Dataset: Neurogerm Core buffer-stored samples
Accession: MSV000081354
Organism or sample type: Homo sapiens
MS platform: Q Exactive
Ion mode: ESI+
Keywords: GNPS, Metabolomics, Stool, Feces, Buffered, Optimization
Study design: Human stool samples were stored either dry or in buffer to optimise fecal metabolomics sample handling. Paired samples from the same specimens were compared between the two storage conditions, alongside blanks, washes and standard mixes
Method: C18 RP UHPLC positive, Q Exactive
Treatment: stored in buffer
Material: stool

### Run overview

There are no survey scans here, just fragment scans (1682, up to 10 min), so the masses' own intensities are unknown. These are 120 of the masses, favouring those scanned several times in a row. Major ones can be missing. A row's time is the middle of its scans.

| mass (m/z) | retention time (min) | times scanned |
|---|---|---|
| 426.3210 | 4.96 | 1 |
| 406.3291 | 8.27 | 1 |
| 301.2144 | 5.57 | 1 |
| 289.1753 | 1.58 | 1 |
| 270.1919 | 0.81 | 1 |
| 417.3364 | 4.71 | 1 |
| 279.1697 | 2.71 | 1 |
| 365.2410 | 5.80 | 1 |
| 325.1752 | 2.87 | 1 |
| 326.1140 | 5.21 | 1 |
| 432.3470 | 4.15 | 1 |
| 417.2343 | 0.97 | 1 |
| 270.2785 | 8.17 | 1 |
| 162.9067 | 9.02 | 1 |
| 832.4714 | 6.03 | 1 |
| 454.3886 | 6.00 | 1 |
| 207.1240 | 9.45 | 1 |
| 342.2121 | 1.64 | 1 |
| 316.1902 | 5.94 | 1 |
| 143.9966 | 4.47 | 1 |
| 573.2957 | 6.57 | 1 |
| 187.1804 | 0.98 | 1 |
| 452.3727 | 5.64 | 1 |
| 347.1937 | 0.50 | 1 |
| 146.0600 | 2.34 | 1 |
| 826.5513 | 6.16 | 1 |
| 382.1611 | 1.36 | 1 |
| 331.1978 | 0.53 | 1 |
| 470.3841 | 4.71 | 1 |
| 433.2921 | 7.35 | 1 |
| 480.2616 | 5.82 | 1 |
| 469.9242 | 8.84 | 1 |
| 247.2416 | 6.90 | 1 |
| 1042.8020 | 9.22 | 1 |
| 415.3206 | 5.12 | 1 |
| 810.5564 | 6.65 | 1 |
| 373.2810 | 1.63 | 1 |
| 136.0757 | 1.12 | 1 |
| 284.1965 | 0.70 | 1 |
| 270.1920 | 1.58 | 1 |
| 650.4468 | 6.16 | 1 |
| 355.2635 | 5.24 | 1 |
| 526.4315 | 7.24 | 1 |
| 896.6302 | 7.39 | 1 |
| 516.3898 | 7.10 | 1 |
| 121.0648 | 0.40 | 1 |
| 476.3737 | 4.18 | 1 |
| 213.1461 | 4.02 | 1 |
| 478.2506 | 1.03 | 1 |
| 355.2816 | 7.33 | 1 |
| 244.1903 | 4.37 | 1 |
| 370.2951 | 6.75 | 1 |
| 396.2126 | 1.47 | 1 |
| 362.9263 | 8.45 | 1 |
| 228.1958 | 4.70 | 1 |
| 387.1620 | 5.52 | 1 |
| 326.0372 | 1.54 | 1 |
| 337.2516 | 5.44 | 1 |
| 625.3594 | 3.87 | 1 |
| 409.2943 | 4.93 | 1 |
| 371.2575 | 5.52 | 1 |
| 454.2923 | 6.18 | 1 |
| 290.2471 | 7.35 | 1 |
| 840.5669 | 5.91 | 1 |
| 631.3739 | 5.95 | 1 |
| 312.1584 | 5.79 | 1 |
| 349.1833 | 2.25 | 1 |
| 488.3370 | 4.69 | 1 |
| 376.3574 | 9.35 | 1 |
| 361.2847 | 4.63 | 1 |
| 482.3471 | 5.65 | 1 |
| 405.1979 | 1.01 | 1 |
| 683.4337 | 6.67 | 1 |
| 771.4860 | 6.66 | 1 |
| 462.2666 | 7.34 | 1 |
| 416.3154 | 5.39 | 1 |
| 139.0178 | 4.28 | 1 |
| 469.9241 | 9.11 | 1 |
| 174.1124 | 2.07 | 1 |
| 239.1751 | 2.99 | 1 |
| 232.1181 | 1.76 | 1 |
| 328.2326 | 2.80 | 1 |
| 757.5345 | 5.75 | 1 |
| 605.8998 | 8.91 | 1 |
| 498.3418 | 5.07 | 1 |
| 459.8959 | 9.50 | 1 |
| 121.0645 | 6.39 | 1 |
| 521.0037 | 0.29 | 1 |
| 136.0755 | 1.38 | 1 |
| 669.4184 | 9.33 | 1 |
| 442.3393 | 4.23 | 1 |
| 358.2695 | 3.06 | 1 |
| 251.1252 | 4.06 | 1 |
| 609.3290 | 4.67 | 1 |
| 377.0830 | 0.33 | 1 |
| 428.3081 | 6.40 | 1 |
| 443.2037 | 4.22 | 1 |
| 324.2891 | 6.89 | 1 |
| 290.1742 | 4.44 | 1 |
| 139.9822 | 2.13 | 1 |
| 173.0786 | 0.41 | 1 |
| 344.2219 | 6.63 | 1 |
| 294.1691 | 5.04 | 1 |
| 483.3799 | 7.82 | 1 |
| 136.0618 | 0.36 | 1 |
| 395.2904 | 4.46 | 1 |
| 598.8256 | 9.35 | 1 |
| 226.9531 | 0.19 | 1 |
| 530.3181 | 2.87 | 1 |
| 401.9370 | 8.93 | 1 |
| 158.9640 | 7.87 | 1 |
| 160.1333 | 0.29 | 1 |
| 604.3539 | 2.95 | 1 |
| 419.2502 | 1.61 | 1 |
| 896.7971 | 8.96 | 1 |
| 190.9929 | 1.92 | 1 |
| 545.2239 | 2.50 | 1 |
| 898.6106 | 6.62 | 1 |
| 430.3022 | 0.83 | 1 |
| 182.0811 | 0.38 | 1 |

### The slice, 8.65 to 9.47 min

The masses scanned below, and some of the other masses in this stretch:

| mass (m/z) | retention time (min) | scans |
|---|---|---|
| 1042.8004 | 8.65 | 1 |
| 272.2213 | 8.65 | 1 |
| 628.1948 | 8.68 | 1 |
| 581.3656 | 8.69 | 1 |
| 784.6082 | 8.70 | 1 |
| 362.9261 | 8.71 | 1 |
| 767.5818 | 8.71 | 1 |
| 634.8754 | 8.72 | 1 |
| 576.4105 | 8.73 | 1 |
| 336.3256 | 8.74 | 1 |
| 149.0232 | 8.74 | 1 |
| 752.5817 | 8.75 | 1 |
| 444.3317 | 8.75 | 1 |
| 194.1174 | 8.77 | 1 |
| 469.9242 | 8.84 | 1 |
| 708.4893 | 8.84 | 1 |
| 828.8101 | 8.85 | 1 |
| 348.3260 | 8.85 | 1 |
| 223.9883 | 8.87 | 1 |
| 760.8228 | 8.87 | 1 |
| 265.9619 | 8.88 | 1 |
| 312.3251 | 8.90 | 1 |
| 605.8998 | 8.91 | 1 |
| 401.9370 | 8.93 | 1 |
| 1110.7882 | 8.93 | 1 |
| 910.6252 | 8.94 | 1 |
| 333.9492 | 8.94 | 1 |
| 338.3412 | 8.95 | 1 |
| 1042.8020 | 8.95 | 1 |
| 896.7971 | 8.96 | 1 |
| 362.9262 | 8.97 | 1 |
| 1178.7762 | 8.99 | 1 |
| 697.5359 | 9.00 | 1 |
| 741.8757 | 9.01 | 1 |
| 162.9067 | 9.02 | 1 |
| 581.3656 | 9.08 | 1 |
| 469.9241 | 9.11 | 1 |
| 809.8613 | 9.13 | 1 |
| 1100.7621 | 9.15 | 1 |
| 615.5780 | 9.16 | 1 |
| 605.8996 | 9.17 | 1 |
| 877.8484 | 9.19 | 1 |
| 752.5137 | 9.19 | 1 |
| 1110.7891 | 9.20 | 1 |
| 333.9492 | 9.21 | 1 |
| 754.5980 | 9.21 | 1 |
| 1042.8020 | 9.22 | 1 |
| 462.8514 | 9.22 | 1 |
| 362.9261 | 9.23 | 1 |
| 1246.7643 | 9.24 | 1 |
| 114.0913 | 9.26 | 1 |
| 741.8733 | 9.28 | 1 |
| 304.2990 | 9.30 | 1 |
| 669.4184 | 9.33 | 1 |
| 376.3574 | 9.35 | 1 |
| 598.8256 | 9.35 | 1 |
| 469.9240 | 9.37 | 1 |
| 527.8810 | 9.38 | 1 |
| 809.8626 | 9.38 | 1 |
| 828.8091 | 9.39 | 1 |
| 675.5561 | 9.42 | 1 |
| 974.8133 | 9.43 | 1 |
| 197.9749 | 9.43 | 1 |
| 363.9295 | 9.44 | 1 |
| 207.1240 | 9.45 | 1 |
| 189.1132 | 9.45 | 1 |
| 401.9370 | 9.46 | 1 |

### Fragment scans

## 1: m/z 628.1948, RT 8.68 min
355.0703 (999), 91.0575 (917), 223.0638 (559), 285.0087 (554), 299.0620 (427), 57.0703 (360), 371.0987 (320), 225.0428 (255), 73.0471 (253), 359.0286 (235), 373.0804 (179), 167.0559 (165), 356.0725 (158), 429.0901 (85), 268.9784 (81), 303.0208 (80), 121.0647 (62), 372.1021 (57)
Likely siloxane background ion.

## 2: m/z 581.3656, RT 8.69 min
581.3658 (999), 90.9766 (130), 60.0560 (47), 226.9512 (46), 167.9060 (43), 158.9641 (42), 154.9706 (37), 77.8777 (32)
Composition C30H54NaO9+; not identified further. This ion alone may not settle the call.

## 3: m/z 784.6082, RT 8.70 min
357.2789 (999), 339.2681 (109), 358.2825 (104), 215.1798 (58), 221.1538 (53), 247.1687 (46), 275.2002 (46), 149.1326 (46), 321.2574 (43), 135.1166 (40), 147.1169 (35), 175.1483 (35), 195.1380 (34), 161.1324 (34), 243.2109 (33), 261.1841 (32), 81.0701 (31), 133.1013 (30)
Tentative composition C48H82NO7+.
Ranked candidates for C48H78O7 [M+NH4]+: CC(CCC(=O)O)C1CCC2C3C(O)CC4CC(OC(=O)CCC(C)C5CCC6C7CCC8CC(O)CCC8(C)C7CC(O)C56C)CCC4(C)C3CCC12C 15%; CC(CCC(=O)OC1CCC2(C)C(C1)CC(O)C1C2CCC2(C)C(C(C)CCC(=O)O)CCC12)C1CCC2C3C(O)CC4CC(O)CCC4(C)C3CCC12C 12%; CC(CCC(=O)OC(=O)CCC(C)C1CCC2C3C(O)CC4CC(O)CCC4(C)C3CCC12C)C1CCC2C3C(O)CC4CC(O)CCC4(C)C3CCC12C 3%; none of these 70%
Peak formulas, by exact mass: 357.2789 C24H37O2+; 339.2681 C24H35O+; 321.2574 C24H33+; 275.2002 C18H27O2+; 247.1687 C16H23O2+; 221.1538 C14H21O2+; 215.1798 C16H23+; 149.1326 C11H17+; 135.1166 C10H15+

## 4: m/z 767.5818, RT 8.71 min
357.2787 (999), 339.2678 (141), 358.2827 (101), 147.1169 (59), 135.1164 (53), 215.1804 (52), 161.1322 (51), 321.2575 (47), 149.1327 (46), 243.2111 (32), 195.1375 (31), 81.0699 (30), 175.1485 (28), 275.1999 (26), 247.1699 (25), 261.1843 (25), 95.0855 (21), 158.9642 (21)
[M+H]+ of C48H78O7; a weak lead is CC(CCC(=O)OC1CCC2(C)C(CCC3C2CC(O)C2(C)C(C(C)CCC(=O)O)CCC32)C1)C1CCC2C3CCC4CC(O)CCC4(C)C3CC(O)C12C or something close to it.
Peak formulas, by exact mass: 357.2787 C24H37O2+; 339.2678 C24H35O+; 321.2575 C24H33+; 215.1804 C16H23+; 161.1322 C12H17+; 149.1327 C11H17+; 147.1169 C11H15+; 135.1164 C10H15+

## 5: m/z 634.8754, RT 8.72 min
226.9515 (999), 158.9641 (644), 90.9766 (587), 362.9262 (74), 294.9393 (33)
Likely salt cluster ion.

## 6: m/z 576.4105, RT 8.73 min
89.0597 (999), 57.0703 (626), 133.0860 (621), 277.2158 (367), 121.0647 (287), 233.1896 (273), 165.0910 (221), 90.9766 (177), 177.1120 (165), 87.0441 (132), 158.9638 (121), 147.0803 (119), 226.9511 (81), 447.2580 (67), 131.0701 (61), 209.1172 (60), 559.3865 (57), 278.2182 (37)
Tentatively Anapoe-X-114, CC(C)(C)CC(C)(C)c1ccc(OCCOCCOCCOCCOCCOCCOCCOCCO)cc1 (C30H54O9, [M+NH4]+).
Ranked candidates for C30H54O9 [M+NH4]+: Anapoe-X-114, CC(C)(C)CC(C)(C)c1ccc(OCCOCCOCCOCCOCCOCCOCCOCCO)cc1 53%; CCCCCCCCc1ccc(OCCOCCOCCOCCOCCOCCOCCOCCO)cc1 11%; none of these 36%
Peak formulas, by exact mass: 559.3865 C30H55O9+ loss of NH3; 447.2580 C22H39O9+; 277.2158 C18H29O2+; 233.1896 C16H25O+; 209.1172 C12H17O3+; 177.1120 C8H17O4+; 165.0910 C10H13O2+; 147.0803 C10H11O+; 133.0860 C6H13O3+; 131.0701 C6H11O3+; 121.0647 C8H9O+; 89.0597 C4H9O2+; 87.0441 C4H7O2+; 57.0703 C4H9+

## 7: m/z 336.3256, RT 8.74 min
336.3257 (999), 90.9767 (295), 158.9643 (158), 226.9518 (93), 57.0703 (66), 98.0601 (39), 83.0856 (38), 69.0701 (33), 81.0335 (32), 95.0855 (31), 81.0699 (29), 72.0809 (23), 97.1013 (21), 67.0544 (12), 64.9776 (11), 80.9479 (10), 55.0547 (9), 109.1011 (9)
Fragments with one fitting formula: 98.0601 C5H8NO+, 97.1013 C7H13+, 95.0855 C7H11+, 83.0856 C6H11+, 81.0699 C6H9+, 81.0335 C5H5O+, 72.0809 C4H10N+, 69.0701 C5H9+, 57.0703 C4H9+. Formula: undetermined. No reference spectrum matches.

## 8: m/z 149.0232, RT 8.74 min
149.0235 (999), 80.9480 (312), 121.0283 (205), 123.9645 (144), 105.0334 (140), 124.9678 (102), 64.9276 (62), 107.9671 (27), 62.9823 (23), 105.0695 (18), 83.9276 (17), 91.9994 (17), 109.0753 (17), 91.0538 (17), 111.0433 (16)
Tentative composition C8H5O3+.

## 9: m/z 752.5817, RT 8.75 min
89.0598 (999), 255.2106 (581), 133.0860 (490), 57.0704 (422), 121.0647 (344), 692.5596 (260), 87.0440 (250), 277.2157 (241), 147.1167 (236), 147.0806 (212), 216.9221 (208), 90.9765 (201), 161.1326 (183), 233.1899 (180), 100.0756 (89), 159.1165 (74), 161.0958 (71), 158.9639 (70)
Neutral losses: C2H4O2 to 692.5596. Fragments with one fitting formula: 161.1326 C12H17+, 159.1165 C12H15+, 147.1167 C11H15+, 133.0860 C6H13O3+, 121.0647 C8H9O+, 100.0756 C5H10NO+, 89.0598 C4H9O2+, 87.0440 C4H7O2+, 57.0704 C4H9+. Formula: undetermined. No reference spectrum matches.

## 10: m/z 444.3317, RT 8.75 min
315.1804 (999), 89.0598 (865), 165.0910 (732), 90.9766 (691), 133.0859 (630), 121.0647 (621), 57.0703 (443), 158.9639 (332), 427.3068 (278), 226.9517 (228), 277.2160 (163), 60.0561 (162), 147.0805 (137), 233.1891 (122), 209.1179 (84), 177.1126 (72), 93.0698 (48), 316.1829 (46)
[M+NH4]+ of C24H42O6, probably CC(C)(C)CC(C)(C)c1ccc(OCCOCCOCCOCCOCCO)cc1.
Ranked candidates for C24H42O6 [M+NH4]+: CC(C)(C)CC(C)(C)c1ccc(OCCOCCOCCOCCOCCO)cc1 75%; none of these 25%
Peak formulas, by exact mass: 427.3068 C24H43O6+ loss of NH3; 315.1804 C16H27O6+; 233.1891 C16H25O+; 209.1179 C12H17O3+; 165.0910 C10H13O2+; 147.0805 C10H11O+; 121.0647 C8H9O+; 93.0698 C7H9+; 57.0703 C4H9+

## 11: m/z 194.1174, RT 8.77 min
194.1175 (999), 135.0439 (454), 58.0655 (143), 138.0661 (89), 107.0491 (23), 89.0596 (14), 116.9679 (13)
Tentatively (4-carboxyphenyl)methyl-trimethylazanium, C[N+](C)(C)Cc1ccc(C(=O)O)cc1 (C11H16NO2, [M]+).
Ranked candidates for C11H16NO2 [M]+: (4-carboxyphenyl)methyl-trimethylazanium, C[N+](C)(C)Cc1ccc(C(=O)O)cc1 57%; (3-carboxyphenyl)methyl-trimethylazanium, C[N+](C)(C)Cc1cccc(C(=O)O)c1 6%; none of these 37%
Peak formulas, by exact mass: 194.1175 C11H16NO2+ precursor; 135.0439 C8H7O2+ loss of C3H9N; 107.0491 C7H7O+ loss of C4H9NO; 58.0655 C3H8N+

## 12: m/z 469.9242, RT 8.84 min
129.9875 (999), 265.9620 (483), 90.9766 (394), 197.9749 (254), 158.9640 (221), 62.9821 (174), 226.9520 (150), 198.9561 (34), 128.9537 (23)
Likely inorganic or metal-containing ion.

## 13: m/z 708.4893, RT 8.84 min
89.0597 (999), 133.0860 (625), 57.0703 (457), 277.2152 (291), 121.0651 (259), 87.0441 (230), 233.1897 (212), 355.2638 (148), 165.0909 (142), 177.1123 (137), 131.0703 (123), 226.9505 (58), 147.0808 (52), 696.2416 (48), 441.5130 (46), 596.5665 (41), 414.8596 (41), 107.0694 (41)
[M+NH4]+ of C36H66O12, probably Octoxynol-11, CC(C)(C)CC(C)(C)c1ccc(OCCOCCOCCOCCOCCOCCOCCOCCOCCOCCOCCO)cc1.
Ranked candidates for C36H66O12 [M+NH4]+: Octoxynol-11, CC(C)(C)CC(C)(C)c1ccc(OCCOCCOCCOCCOCCOCCOCCOCCOCCOCCOCCO)cc1 74%; CCCCCCCCc1ccc(OCCOCCOCCOCCOCCOCCOCCOCCOCCOCCOCCO)cc1 3%; none of these 23%
Peak formulas, by exact mass: 355.2638 C24H35O2+; 277.2152 C18H29O2+; 233.1897 C16H25O+; 177.1123 C8H17O4+; 165.0909 C10H13O2+; 147.0808 C10H11O+; 133.0860 C6H13O3+; 131.0703 C6H11O3+; 121.0651 C8H9O+; 107.0694 C4H11O3+; 89.0597 C4H9O2+; 87.0441 C4H7O2+; 57.0703 C4H9+

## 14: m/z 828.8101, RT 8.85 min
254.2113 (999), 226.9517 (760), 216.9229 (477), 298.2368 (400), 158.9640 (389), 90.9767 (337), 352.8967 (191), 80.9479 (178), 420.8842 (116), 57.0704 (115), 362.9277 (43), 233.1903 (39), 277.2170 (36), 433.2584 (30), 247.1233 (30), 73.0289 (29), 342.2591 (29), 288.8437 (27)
Probably not a sample metabolite as such: salt cluster ion, C11H11O22ClNa13+. This scan alone may not settle the call.

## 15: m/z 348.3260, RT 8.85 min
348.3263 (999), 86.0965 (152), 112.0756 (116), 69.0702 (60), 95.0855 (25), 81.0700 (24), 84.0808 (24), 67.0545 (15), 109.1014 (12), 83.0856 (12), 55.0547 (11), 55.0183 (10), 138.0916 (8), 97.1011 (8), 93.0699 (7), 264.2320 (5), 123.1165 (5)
Composition C23H42NO+; not identified further.
Peak formulas, by exact mass: 348.3263 C23H42NO+ precursor; 138.0916 C8H12NO+; 112.0756 C6H10NO+; 109.1014 C8H13+; 97.1011 C7H13+; 95.0855 C7H11+; 93.0699 C7H9+; 86.0965 C5H12N+; 84.0808 C5H10N+; 83.0856 C6H11+; 81.0700 C6H9+; 69.0702 C5H9+; 67.0545 C5H7+; 55.0547 C4H7+; 55.0183 C3H3O+

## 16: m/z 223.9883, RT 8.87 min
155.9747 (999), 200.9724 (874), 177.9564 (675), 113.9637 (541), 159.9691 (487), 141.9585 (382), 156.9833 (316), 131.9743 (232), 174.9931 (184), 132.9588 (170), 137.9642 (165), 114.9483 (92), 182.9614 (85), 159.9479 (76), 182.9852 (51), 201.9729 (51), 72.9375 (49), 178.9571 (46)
Likely inorganic or metal-containing ion.

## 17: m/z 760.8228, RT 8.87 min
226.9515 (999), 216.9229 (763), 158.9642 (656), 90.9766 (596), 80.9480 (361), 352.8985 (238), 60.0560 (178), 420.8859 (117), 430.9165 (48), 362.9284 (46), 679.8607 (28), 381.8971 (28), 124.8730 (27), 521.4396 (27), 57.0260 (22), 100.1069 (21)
Probably not a sample metabolite as such: salt cluster ion, C10H10O20ClNa12+.

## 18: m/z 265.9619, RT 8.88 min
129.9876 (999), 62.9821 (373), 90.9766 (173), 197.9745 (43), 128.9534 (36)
Likely inorganic or metal-containing ion.

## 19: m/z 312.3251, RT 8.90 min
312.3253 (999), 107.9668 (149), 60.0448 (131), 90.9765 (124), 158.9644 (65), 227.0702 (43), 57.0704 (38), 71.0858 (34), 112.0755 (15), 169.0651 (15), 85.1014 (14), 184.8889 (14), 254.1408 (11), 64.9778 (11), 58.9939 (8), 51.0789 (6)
Composition C20H42NO+; not identified further.

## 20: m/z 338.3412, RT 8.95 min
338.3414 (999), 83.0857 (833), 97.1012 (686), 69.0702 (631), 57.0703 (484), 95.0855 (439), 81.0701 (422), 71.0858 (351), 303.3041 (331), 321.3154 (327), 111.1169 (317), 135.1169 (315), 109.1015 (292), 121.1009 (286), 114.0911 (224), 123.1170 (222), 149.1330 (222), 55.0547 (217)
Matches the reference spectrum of FA 22:1 amide: C22H43NO, ion [M+H]+.
Peak formulas, by exact mass: 338.3414 C22H44NO+ precursor; 321.3154 C22H41O+ loss of NH3; 303.3041 C22H39+ loss of H2O + NH3; 149.1330 C11H17+; 135.1169 C10H15+; 123.1170 C9H15+; 121.1009 C9H13+; 114.0911 C6H12NO+; 111.1169 C8H15+; 109.1015 C8H13+; 97.1012 C7H13+; 95.0855 C7H11+; 83.0857 C6H11+; 81.0701 C6H9+; 71.0858 C5H11+; 69.0702 C5H9+; 57.0703 C4H9+; 55.0547 C4H7+

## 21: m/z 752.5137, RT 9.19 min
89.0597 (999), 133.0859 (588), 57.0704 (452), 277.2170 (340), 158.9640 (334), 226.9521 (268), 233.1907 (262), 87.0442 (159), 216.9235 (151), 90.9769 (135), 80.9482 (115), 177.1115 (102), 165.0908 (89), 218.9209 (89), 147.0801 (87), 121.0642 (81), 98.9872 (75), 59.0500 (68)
[M+NH4]+ of C38H70O13, probably CC(C)(C)CC(C)(C)c1ccc(OCCOCCOCCOCCOCCOCCOCCOCCOCCOCCOCCOCCO)cc1.
Ranked candidates for C38H70O13 [M+NH4]+: CC(C)(C)CC(C)(C)c1ccc(OCCOCCOCCOCCOCCOCCOCCOCCOCCOCCOCCOCCO)cc1 72%; CCCCCCCCc1ccc(OCCOCCOCCOCCOCCOCCOCCOCCOCCOCCOCCOCCO)cc1 4%; none of these 24%
Peak formulas, by exact mass: 277.2170 C18H29O2+; 233.1907 C16H25O+; 177.1115 C8H17O4+; 165.0908 C10H13O2+; 147.0801 C10H11O+; 133.0859 C6H13O3+; 121.0642 C8H9O+; 89.0597 C4H9O2+; 87.0442 C4H7O2+; 59.0500 C3H7O+; 57.0704 C4H9+

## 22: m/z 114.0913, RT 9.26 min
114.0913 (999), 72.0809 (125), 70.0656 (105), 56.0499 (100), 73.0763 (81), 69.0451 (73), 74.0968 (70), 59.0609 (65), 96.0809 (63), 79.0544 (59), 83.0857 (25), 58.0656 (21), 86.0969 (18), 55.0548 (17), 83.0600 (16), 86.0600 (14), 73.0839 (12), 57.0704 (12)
Composition C6H12NO+; not identified further.
Peak formulas, by exact mass: 114.0913 C6H12NO+ precursor; 96.0809 C6H10N+ loss of H2O; 86.0969 C5H12N+ loss of CO; 86.0600 C4H8NO+ loss of C2H4; 79.0544 C6H7+ loss of H2O + NH3; 72.0809 C4H10N+ loss of C2H2O; 70.0656 C4H8N+ loss of C2H4O; 58.0656 C3H8N+ loss of C3H4O; 57.0704 C4H9+ loss of C2H3NO; 56.0499 C3H6N+ loss of C3H6O; 55.0548 C4H7+ loss of C2H5NO

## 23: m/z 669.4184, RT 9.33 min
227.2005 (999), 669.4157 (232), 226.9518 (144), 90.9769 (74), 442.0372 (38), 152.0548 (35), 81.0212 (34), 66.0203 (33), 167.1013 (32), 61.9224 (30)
Ion C34H62NaO11+, likely [M+Na]+ of C34H62O11; structure open. This ion alone may not settle the call.
Peak formulas, by exact mass: 669.4157 C34H62NaO11+ precursor; 227.2005 C14H27O2+

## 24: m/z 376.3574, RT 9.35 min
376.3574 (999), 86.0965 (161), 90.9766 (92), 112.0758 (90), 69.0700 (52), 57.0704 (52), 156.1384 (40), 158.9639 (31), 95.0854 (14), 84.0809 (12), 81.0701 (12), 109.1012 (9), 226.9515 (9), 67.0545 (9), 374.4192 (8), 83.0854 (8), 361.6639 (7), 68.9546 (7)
Tentatively the lipid FA 20:2 amide of piperidine (C25H45NO, [M+H]+).
Peak formulas, by exact mass: 376.3574 C25H46NO+ precursor; 156.1384 C9H18NO+; 112.0758 C6H10NO+; 109.1012 C8H13+; 95.0854 C7H11+; 86.0965 C5H12N+; 84.0809 C5H10N+; 83.0854 C6H11+; 81.0701 C6H9+; 69.0700 C5H9+; 67.0545 C5H7+; 57.0704 C4H9+

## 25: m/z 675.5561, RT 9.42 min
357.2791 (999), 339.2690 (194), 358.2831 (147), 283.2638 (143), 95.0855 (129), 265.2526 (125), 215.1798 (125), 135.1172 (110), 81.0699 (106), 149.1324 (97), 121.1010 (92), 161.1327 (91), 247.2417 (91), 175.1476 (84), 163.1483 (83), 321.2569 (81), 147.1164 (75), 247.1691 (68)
Composition C42H75O6+; not identified further.
Peak formulas, by exact mass: 357.2791 C24H37O2+; 339.2690 C24H35O+; 321.2569 C24H33+; 283.2638 C18H35O2+; 265.2526 C18H33O+; 247.2417 C18H31+; 247.1691 C16H23O2+; 215.1798 C16H23+; 175.1476 C13H19+; 163.1483 C12H19+; 161.1327 C12H17+; 149.1324 C11H17+; 147.1164 C11H15+; 135.1172 C10H15+; 121.1010 C9H13+; 95.0855 C7H11+; 81.0699 C6H9+

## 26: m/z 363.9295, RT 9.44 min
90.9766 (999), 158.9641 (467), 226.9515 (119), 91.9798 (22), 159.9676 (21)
Likely inorganic or metal-containing ion.

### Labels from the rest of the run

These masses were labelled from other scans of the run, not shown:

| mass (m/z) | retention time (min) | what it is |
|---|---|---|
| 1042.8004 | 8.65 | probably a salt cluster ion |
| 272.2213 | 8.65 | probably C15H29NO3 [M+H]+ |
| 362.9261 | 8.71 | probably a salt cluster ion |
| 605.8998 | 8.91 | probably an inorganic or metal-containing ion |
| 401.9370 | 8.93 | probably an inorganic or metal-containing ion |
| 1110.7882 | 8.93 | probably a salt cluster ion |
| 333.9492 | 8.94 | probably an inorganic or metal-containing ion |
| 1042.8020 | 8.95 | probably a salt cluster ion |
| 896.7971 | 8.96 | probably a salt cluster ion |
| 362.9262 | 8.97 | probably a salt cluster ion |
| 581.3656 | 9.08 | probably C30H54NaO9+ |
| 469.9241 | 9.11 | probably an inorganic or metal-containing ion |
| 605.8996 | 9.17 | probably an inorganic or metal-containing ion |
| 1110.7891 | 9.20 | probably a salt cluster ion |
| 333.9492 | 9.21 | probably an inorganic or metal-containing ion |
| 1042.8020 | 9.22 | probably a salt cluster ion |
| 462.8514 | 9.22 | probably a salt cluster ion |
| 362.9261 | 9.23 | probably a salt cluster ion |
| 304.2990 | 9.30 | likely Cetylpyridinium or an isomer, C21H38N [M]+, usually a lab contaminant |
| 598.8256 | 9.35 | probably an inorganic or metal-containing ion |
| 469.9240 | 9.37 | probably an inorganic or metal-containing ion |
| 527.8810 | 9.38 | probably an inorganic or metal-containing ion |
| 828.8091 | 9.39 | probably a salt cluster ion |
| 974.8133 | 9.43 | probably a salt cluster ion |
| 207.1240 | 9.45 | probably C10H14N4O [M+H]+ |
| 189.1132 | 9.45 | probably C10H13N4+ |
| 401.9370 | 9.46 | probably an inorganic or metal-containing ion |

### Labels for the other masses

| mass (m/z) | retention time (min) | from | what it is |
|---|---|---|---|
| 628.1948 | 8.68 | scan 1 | probably a siloxane background ion |
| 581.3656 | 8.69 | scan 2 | probably C30H54NaO9+ |
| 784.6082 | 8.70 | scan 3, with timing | probably [M+NH4]+ of the molecule that gives 767.5818 (C48H78O7) |
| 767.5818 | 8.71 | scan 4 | tentatively CC(CCC(=O)OC1CCC2(C)C(CCC3C2CC(O)C2(C)C(C(C)CCC(=O)O)CCC32)C1)C1CCC2C3CCC4CC(O)CCC4(C)C3CC(O)C12C or an isomer, C48H78O7 [M+H]+ |
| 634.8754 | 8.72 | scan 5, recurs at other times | probably a salt cluster ion (perhaps background, or a peak's tail) |
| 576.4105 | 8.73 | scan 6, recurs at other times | tentatively Anapoe-X-114, C30H54O9 [M+NH4]+, usually a lab contaminant (perhaps background, or a peak's tail) |
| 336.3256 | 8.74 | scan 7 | unassigned |
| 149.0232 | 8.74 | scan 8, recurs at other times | tentatively C8H5O3+ (perhaps background, or a peak's tail) |
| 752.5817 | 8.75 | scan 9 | unassigned |
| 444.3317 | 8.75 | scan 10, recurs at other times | likely CC(C)(C)CC(C)(C)c1ccc(OCCOCCOCCOCCOCCO)cc1, C24H42O6 [M+NH4]+, usually a lab contaminant (perhaps background, or a peak's tail) |
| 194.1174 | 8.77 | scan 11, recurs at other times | tentatively (4-carboxyphenyl)methyl-trimethylazanium, C11H16NO2 [M]+, usually a lab contaminant (perhaps background, or a peak's tail) |
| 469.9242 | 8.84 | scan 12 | probably an inorganic or metal-containing ion |
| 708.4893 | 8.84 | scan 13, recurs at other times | likely Octoxynol-11, C36H66O12 [M+NH4]+, usually a lab contaminant (perhaps background, or a peak's tail) |
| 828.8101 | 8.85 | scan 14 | probably a salt cluster ion |
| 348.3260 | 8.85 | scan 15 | C23H42NO+ |
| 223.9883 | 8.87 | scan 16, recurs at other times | probably an inorganic or metal-containing ion (perhaps background, or a peak's tail) |
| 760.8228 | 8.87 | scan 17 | probably a salt cluster ion |
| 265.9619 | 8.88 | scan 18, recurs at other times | probably an inorganic or metal-containing ion (perhaps background, or a peak's tail) |
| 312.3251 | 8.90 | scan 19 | probably C20H42NO+ |
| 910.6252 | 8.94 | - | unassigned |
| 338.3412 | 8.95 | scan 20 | putatively FA 22:1 amide, C22H43NO [M+H]+, usually a lab contaminant |
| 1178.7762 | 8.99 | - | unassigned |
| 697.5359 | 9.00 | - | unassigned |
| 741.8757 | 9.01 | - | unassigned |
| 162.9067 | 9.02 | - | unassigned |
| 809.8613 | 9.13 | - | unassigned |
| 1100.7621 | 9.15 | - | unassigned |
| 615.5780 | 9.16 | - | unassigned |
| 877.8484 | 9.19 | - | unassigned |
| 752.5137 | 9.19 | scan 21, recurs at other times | likely CC(C)(C)CC(C)(C)c1ccc(OCCOCCOCCOCCOCCOCCOCCOCCOCCOCCOCCOCCO)cc1, C38H70O13 [M+NH4]+, usually a lab contaminant (perhaps background, or a peak's tail) |
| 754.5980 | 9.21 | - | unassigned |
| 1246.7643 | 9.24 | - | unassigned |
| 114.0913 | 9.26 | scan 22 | C6H12NO+ |
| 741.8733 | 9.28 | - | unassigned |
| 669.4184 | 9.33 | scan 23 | probably C34H62O11 [M+Na]+ |
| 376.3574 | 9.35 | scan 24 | tentatively FA 20:2 amide of piperidine, C25H45NO [M+H]+ |
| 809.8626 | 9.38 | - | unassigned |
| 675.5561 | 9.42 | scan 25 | C42H75O6+ |
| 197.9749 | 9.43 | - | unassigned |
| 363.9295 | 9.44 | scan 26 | probably an inorganic or metal-containing ion |

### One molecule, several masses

- At 8.71 min, 2 masses probably come from one molecule, tentatively CC(CCC(=O)OC1CCC2(C)C(CCC3C2CC(O)C2(C)C(C(C)CCC(=O)O)CCC32)C1)C1CCC2C3CCC4CC(O)CCC4(C)C3CC(O)C12C or an isomer (C48H78O7): 767.5818 [M+H]+ and 784.6082 [M+NH4]+.